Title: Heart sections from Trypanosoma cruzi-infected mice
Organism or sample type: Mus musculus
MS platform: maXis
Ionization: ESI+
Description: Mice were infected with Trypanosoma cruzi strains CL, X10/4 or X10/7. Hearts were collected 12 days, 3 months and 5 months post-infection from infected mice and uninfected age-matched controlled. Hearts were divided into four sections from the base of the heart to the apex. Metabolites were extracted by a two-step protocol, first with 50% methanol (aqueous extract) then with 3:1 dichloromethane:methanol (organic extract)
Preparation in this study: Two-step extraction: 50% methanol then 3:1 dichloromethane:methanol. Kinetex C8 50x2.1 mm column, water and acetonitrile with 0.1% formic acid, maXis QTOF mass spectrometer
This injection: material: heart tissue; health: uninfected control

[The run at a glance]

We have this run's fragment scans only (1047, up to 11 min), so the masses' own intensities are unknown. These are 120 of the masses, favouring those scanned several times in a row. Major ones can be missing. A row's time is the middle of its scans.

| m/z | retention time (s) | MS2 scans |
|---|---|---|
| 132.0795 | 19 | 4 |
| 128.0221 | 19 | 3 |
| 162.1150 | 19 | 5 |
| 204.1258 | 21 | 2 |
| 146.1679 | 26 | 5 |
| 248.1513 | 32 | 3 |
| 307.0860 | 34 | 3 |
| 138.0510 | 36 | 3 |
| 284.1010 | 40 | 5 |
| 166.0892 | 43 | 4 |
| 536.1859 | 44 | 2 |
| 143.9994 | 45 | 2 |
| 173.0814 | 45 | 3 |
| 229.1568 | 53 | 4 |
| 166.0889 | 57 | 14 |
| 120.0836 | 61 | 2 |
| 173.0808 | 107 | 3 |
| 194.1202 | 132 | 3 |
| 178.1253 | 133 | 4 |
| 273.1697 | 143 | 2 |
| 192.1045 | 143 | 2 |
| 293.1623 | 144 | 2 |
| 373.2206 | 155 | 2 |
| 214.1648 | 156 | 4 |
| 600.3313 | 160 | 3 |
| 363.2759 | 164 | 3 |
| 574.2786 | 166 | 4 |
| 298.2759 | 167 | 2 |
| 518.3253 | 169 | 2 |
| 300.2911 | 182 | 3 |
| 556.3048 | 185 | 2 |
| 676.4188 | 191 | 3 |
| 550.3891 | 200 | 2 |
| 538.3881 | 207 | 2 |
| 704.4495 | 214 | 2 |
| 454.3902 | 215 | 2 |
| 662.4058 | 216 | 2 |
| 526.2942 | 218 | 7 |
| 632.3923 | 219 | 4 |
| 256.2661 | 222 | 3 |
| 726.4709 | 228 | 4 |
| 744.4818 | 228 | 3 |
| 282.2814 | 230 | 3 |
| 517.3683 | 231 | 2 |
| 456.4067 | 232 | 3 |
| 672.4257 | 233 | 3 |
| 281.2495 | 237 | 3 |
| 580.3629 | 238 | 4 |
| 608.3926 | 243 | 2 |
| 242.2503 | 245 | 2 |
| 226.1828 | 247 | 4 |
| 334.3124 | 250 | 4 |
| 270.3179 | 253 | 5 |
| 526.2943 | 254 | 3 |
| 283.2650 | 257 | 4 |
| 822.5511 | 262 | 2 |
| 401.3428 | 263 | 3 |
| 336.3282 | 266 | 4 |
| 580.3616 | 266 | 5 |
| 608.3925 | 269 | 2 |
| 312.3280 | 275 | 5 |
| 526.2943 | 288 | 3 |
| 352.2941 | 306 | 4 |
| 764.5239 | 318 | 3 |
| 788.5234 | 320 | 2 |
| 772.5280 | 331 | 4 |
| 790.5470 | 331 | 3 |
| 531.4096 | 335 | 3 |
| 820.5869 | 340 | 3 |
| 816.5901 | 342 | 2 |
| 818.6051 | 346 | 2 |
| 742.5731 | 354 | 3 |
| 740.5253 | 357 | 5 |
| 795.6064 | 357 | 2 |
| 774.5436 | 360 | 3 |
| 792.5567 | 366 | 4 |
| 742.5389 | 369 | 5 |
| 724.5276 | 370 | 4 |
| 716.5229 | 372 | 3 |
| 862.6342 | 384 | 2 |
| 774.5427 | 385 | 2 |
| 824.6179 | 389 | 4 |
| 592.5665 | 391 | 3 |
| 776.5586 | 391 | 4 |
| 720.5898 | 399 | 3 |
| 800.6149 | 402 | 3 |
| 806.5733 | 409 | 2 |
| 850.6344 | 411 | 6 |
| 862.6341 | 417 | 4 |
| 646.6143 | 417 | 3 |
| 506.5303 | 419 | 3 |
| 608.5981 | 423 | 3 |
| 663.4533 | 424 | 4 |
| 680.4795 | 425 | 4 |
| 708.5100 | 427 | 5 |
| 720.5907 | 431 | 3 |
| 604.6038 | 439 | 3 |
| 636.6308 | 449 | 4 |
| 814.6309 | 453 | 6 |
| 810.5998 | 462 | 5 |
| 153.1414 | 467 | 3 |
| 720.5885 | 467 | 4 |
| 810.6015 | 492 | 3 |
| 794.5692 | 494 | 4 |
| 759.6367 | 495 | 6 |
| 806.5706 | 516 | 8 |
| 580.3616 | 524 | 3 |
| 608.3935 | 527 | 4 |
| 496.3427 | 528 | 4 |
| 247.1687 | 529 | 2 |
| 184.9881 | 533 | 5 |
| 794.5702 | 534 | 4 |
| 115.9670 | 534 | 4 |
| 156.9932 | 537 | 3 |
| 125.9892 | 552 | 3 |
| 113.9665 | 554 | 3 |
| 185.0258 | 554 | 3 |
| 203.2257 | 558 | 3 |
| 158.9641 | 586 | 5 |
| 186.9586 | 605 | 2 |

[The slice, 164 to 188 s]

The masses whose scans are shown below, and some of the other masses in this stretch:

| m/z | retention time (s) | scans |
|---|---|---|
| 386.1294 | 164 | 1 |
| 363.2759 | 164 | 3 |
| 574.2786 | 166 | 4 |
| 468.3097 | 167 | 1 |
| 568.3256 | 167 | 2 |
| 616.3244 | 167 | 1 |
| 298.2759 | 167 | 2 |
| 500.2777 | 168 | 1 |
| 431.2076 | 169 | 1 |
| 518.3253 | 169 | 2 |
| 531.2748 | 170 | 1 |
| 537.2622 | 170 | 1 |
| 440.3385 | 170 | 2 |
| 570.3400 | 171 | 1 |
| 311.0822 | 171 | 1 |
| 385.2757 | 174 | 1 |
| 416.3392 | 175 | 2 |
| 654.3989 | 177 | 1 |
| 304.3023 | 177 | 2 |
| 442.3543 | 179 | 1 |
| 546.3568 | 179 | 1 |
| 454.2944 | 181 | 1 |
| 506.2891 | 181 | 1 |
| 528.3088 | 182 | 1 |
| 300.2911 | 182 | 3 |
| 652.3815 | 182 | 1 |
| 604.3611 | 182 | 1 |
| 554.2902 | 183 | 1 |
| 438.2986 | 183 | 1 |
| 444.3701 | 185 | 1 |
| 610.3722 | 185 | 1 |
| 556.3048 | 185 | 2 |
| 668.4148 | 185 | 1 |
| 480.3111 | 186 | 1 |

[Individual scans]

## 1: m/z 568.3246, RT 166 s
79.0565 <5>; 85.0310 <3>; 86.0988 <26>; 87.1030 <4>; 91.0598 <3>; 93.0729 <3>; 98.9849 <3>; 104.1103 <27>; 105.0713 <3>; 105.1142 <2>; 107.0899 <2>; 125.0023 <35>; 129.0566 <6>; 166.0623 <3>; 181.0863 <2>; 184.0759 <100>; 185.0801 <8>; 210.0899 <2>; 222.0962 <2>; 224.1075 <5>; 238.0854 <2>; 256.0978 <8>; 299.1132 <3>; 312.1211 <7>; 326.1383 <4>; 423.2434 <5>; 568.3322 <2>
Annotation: Tentatively the lipid PC 18:1;O2 (C26H50NO10P, [M+H]+). (p = 0.84).
Assigned peaks: m/z 224.1075 C15H14NO+ | m/z 256.0978 C15H14NO3+ | m/z 326.1383 C12H25NO7P+

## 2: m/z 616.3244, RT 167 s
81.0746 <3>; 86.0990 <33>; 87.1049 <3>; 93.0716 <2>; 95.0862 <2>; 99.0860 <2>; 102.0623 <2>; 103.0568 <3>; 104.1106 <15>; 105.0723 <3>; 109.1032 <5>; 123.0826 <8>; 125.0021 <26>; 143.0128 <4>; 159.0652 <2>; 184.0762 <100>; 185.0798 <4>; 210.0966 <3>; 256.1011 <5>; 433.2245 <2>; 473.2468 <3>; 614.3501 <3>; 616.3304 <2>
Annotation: Best ion formula, uncertain: C30H51NO10P+. (p = 0.73).
Chance of each structure for C30H50NO10P [M+H]+: 8% CCCCCC(O)C=CC1C(=O)C=CC1CC=CCCCC(=O)OC(COC(C)=O)COP(=O)([O-])OCC[N+](C)(C)C | 5% CCCCCC(O)C=CC1C(=O)C=CC1CC=CCCCC(=O)OCC(COP(=O)([O-])OCC[N+](C)(C)C)OC(C)=O | 87% none of these

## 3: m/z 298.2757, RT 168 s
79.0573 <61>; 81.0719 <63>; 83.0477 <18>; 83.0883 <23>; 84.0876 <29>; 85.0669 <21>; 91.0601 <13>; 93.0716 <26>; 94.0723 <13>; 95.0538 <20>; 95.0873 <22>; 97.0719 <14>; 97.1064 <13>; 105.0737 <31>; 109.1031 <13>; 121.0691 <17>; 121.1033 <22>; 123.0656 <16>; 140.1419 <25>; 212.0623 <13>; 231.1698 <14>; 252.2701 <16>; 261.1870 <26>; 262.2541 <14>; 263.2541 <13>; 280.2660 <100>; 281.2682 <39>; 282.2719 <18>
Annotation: Best ion formula, uncertain: C18H36NO2+. Some main peaks are unassigned, so the spectrum may be mixed.

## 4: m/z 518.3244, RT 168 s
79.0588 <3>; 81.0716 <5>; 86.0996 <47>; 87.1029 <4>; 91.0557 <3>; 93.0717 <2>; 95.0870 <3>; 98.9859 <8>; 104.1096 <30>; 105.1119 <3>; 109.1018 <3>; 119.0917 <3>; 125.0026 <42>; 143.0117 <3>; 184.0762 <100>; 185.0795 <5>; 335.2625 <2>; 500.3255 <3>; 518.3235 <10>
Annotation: Ion C26H49NO7P+, likely [M+H]+ of C26H48NO7P; structure open. (p = 0.74)

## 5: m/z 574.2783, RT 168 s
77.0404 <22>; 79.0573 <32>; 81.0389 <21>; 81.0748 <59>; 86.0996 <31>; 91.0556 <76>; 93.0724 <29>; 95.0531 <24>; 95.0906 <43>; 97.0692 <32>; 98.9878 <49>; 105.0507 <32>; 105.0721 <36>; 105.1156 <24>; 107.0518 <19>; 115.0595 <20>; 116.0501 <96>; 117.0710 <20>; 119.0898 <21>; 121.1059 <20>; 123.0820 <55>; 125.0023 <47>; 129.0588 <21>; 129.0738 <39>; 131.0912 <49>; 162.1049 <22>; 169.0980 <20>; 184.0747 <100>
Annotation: By mass alone: 123.0820 C8H11O+, 117.0710 C9H9+, 116.0501 C8H6N+.

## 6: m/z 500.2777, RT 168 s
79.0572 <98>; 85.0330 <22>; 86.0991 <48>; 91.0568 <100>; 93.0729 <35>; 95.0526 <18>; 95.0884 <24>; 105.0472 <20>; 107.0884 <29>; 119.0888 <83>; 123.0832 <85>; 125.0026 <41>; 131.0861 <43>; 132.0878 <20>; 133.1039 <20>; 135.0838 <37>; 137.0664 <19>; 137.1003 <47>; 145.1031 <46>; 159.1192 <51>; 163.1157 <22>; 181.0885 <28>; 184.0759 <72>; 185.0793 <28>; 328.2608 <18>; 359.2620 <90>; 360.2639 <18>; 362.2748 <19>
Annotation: Composition C25H43NO7P+; not identified further. Some main peaks are unassigned, so the spectrum may be mixed.

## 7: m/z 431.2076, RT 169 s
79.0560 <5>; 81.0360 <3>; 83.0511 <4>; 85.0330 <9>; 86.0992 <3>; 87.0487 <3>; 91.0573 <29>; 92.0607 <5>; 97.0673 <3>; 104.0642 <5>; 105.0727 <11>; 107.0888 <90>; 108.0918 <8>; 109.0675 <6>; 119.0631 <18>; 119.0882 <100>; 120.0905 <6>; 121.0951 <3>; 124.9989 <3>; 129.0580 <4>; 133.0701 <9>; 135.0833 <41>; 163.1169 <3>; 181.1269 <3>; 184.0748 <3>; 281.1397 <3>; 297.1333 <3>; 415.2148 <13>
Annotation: Best ion formula, uncertain: C24H31O7+. A better scan would help confirm this. Some main peaks are unassigned, so the spectrum may be mixed.

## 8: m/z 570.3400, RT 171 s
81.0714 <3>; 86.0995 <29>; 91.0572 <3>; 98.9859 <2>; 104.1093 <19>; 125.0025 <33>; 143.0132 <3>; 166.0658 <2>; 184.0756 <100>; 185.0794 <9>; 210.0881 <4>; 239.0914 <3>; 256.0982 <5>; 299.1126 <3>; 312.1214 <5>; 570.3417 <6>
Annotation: Tentative formulas, best first: C26H53NO10P+ 0.09.

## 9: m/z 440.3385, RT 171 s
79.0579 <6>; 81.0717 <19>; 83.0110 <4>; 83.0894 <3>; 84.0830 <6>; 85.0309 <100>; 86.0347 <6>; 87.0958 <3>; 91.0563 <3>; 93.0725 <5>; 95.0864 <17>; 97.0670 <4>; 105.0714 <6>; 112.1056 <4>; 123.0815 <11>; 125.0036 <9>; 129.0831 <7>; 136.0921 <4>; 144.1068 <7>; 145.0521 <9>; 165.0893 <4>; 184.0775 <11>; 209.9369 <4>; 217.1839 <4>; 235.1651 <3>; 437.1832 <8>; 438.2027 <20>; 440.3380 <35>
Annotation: Best ion formula, uncertain: C25H46NO5+. A better scan would help confirm this. Some main peaks are unassigned, so the spectrum may be mixed.

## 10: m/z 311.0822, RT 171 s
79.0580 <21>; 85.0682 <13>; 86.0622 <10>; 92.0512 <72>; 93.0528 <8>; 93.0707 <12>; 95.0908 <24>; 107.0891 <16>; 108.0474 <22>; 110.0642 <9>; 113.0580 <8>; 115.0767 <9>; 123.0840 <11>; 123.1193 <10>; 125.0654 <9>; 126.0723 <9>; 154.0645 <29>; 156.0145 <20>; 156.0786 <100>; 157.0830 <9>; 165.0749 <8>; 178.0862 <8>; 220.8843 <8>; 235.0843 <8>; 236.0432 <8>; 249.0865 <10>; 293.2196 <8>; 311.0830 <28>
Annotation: [M+H]+ of C12H14N4O4S; best candidate, uncertain: Sulfadimethoxine, COc1cc(NS(=O)(=O)c2ccc(N)cc2)nc(OC)n1.

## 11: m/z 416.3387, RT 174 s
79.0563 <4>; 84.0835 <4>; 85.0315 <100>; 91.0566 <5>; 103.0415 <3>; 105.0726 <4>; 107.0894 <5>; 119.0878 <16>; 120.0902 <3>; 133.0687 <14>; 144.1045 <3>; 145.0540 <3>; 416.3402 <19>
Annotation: Best ion formula, uncertain: C23H46NO5+. This ion alone may not settle the call. Some main peaks are unassigned, so the spectrum may be mixed.

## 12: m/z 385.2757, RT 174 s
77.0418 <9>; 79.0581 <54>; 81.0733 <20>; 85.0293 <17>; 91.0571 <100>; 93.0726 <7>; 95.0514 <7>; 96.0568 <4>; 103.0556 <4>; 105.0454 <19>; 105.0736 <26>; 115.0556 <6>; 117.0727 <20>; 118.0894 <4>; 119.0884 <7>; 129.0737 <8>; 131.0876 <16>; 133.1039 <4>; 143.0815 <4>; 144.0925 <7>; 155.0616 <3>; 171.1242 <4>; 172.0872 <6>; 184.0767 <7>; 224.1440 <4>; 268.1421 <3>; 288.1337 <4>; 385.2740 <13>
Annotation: Best ion formula, uncertain: C25H37O3+. A better scan would help confirm this. Some main peaks are unassigned, so the spectrum may be mixed.

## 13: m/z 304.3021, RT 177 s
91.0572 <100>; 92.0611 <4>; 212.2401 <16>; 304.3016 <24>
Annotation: Best ion formula, uncertain: C21H38N+. A better scan would help confirm this. Some main peaks are unassigned, so the spectrum may be mixed.

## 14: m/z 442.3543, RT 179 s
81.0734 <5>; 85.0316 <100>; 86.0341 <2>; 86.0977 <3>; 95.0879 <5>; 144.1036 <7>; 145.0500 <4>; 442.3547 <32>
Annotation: Composition C25H48NO5+; not identified further. A better scan would help confirm this. Some main peaks are unassigned, so the spectrum may be mixed.

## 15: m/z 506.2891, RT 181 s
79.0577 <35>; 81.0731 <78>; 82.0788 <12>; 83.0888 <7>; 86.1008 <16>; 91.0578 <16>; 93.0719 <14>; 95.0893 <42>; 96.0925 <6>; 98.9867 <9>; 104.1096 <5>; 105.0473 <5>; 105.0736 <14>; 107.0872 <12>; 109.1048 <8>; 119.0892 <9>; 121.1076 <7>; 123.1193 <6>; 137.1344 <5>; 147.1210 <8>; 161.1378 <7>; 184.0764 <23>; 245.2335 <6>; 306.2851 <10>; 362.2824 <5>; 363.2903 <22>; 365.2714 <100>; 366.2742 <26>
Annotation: Best ion formula, uncertain: C25H45ClNO7+. The call may need more than this one scan. Some main peaks are unassigned, so the spectrum may be mixed.

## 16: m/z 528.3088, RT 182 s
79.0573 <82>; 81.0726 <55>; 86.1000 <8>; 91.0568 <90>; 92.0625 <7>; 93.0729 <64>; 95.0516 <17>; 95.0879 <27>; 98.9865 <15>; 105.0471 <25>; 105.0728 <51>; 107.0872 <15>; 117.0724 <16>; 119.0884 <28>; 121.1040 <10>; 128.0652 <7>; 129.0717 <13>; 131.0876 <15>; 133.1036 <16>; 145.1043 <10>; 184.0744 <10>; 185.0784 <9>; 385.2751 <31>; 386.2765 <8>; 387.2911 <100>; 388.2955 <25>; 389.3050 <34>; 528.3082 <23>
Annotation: Best ion formula, uncertain: C27H47NO7P+. A better scan would help confirm this. Some main peaks are unassigned, so the spectrum may be mixed.

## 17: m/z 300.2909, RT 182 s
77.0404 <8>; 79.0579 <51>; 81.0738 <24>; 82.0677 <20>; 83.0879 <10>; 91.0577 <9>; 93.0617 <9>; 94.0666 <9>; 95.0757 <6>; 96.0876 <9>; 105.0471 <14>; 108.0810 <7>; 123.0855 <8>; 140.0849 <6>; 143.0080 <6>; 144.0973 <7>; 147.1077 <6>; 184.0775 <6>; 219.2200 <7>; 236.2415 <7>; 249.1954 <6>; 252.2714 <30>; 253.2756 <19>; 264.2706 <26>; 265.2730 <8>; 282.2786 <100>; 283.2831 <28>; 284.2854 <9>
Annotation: Composition C18H38NO2+; not identified further. Some main peaks are unassigned, so the spectrum may be mixed.

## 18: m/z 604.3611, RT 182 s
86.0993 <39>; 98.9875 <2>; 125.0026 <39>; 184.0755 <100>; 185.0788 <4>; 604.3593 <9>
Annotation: Best ion formula, uncertain: C30H55NO9P+. (p = 0.58)

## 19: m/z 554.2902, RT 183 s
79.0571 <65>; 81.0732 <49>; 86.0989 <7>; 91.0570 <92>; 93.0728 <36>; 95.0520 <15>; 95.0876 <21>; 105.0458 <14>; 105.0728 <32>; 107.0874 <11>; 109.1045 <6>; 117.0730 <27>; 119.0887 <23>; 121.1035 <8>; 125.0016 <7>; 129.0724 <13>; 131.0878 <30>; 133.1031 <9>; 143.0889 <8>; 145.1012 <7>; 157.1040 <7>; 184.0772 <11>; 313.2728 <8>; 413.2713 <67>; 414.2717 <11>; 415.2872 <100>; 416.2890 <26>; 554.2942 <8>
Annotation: Precursor loses C2H8NO4P to 413.2713. By mass alone: 145.1012 C11H13+.

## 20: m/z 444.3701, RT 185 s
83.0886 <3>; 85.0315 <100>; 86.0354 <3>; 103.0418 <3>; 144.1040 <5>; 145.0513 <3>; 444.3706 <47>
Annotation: Composition C25H50NO5+; not identified further. A better scan would help confirm this. Some main peaks are unassigned, so the spectrum may be mixed.

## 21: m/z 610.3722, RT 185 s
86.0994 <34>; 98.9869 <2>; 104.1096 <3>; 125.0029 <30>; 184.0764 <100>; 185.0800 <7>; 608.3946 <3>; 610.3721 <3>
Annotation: Tentatively the lipid PC 21:1;O2 (C29H56NO10P, [M+H]+). (p = 0.96)

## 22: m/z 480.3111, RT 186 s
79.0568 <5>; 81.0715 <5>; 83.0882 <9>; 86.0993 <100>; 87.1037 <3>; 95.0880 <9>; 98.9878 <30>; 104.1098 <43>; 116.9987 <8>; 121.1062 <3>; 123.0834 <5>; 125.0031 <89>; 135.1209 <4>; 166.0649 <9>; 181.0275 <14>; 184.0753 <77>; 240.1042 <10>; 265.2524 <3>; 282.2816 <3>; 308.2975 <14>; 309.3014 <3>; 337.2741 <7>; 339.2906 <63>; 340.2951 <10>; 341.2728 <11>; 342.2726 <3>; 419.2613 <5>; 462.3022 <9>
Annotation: Composition C23H47NO7P+; not identified further. (p = 1.00).
Assigned peaks: m/z 166.0649 C12H8N+ | m/z 308.2975 C20H38NO+ | m/z 337.2741 C21H37O3+ | m/z 339.2906 C21H39O3+ | m/z 462.3022 C23H45NO6P+ (loss of H2O)

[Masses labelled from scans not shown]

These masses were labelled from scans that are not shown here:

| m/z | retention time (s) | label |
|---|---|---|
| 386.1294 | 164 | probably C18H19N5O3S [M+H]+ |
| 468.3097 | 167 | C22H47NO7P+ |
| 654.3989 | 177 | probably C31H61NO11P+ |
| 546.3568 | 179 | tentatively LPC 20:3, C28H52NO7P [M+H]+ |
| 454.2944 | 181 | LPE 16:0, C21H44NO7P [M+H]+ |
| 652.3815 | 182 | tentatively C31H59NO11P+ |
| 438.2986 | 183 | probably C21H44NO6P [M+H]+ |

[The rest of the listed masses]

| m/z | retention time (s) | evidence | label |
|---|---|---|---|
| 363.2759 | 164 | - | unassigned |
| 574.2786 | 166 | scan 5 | unassigned |
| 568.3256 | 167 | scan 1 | tentatively PC 18:1;O2, C26H50NO10P [M+H]+ |
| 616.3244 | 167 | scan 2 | tentatively C30H51NO10P+ |
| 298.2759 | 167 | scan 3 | tentatively C18H36NO2+ (the spectrum may be mixed) |
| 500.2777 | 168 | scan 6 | probably C25H43NO7P+ (the spectrum may be mixed) |
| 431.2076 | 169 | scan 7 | tentatively C24H31O7+ (the spectrum may be mixed) |
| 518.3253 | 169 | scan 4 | probably C26H48NO7P [M+H]+ |
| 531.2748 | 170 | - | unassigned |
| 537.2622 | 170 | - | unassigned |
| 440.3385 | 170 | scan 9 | tentatively C25H46NO5+ (the spectrum may be mixed) |
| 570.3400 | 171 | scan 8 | unassigned |
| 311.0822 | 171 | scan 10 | tentatively Sulfadimethoxine, C12H14N4O4S [M+H]+, often an added standard |
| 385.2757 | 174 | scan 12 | tentatively C25H37O3+ (the spectrum may be mixed) |
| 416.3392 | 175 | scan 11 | tentatively C23H46NO5+ (the spectrum may be mixed) |
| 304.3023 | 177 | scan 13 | tentatively C21H38N+ (the spectrum may be mixed) |
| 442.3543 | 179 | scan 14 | probably C25H48NO5+ (the spectrum may be mixed) |
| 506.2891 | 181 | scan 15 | tentatively C25H45ClNO7+ (the spectrum may be mixed) |
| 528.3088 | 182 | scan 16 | tentatively C27H47NO7P+ (the spectrum may be mixed) |
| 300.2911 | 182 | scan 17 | probably C18H38NO2+ (the spectrum may be mixed) |
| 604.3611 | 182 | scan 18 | tentatively C30H55NO9P+ |
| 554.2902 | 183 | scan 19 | unassigned |
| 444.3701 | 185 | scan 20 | probably C25H50NO5+ (the spectrum may be mixed) |
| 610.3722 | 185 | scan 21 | tentatively PC 21:1;O2, C29H56NO10P [M+H]+ |
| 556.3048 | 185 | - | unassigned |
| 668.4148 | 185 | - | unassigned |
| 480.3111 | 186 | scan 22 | C23H47NO7P+ |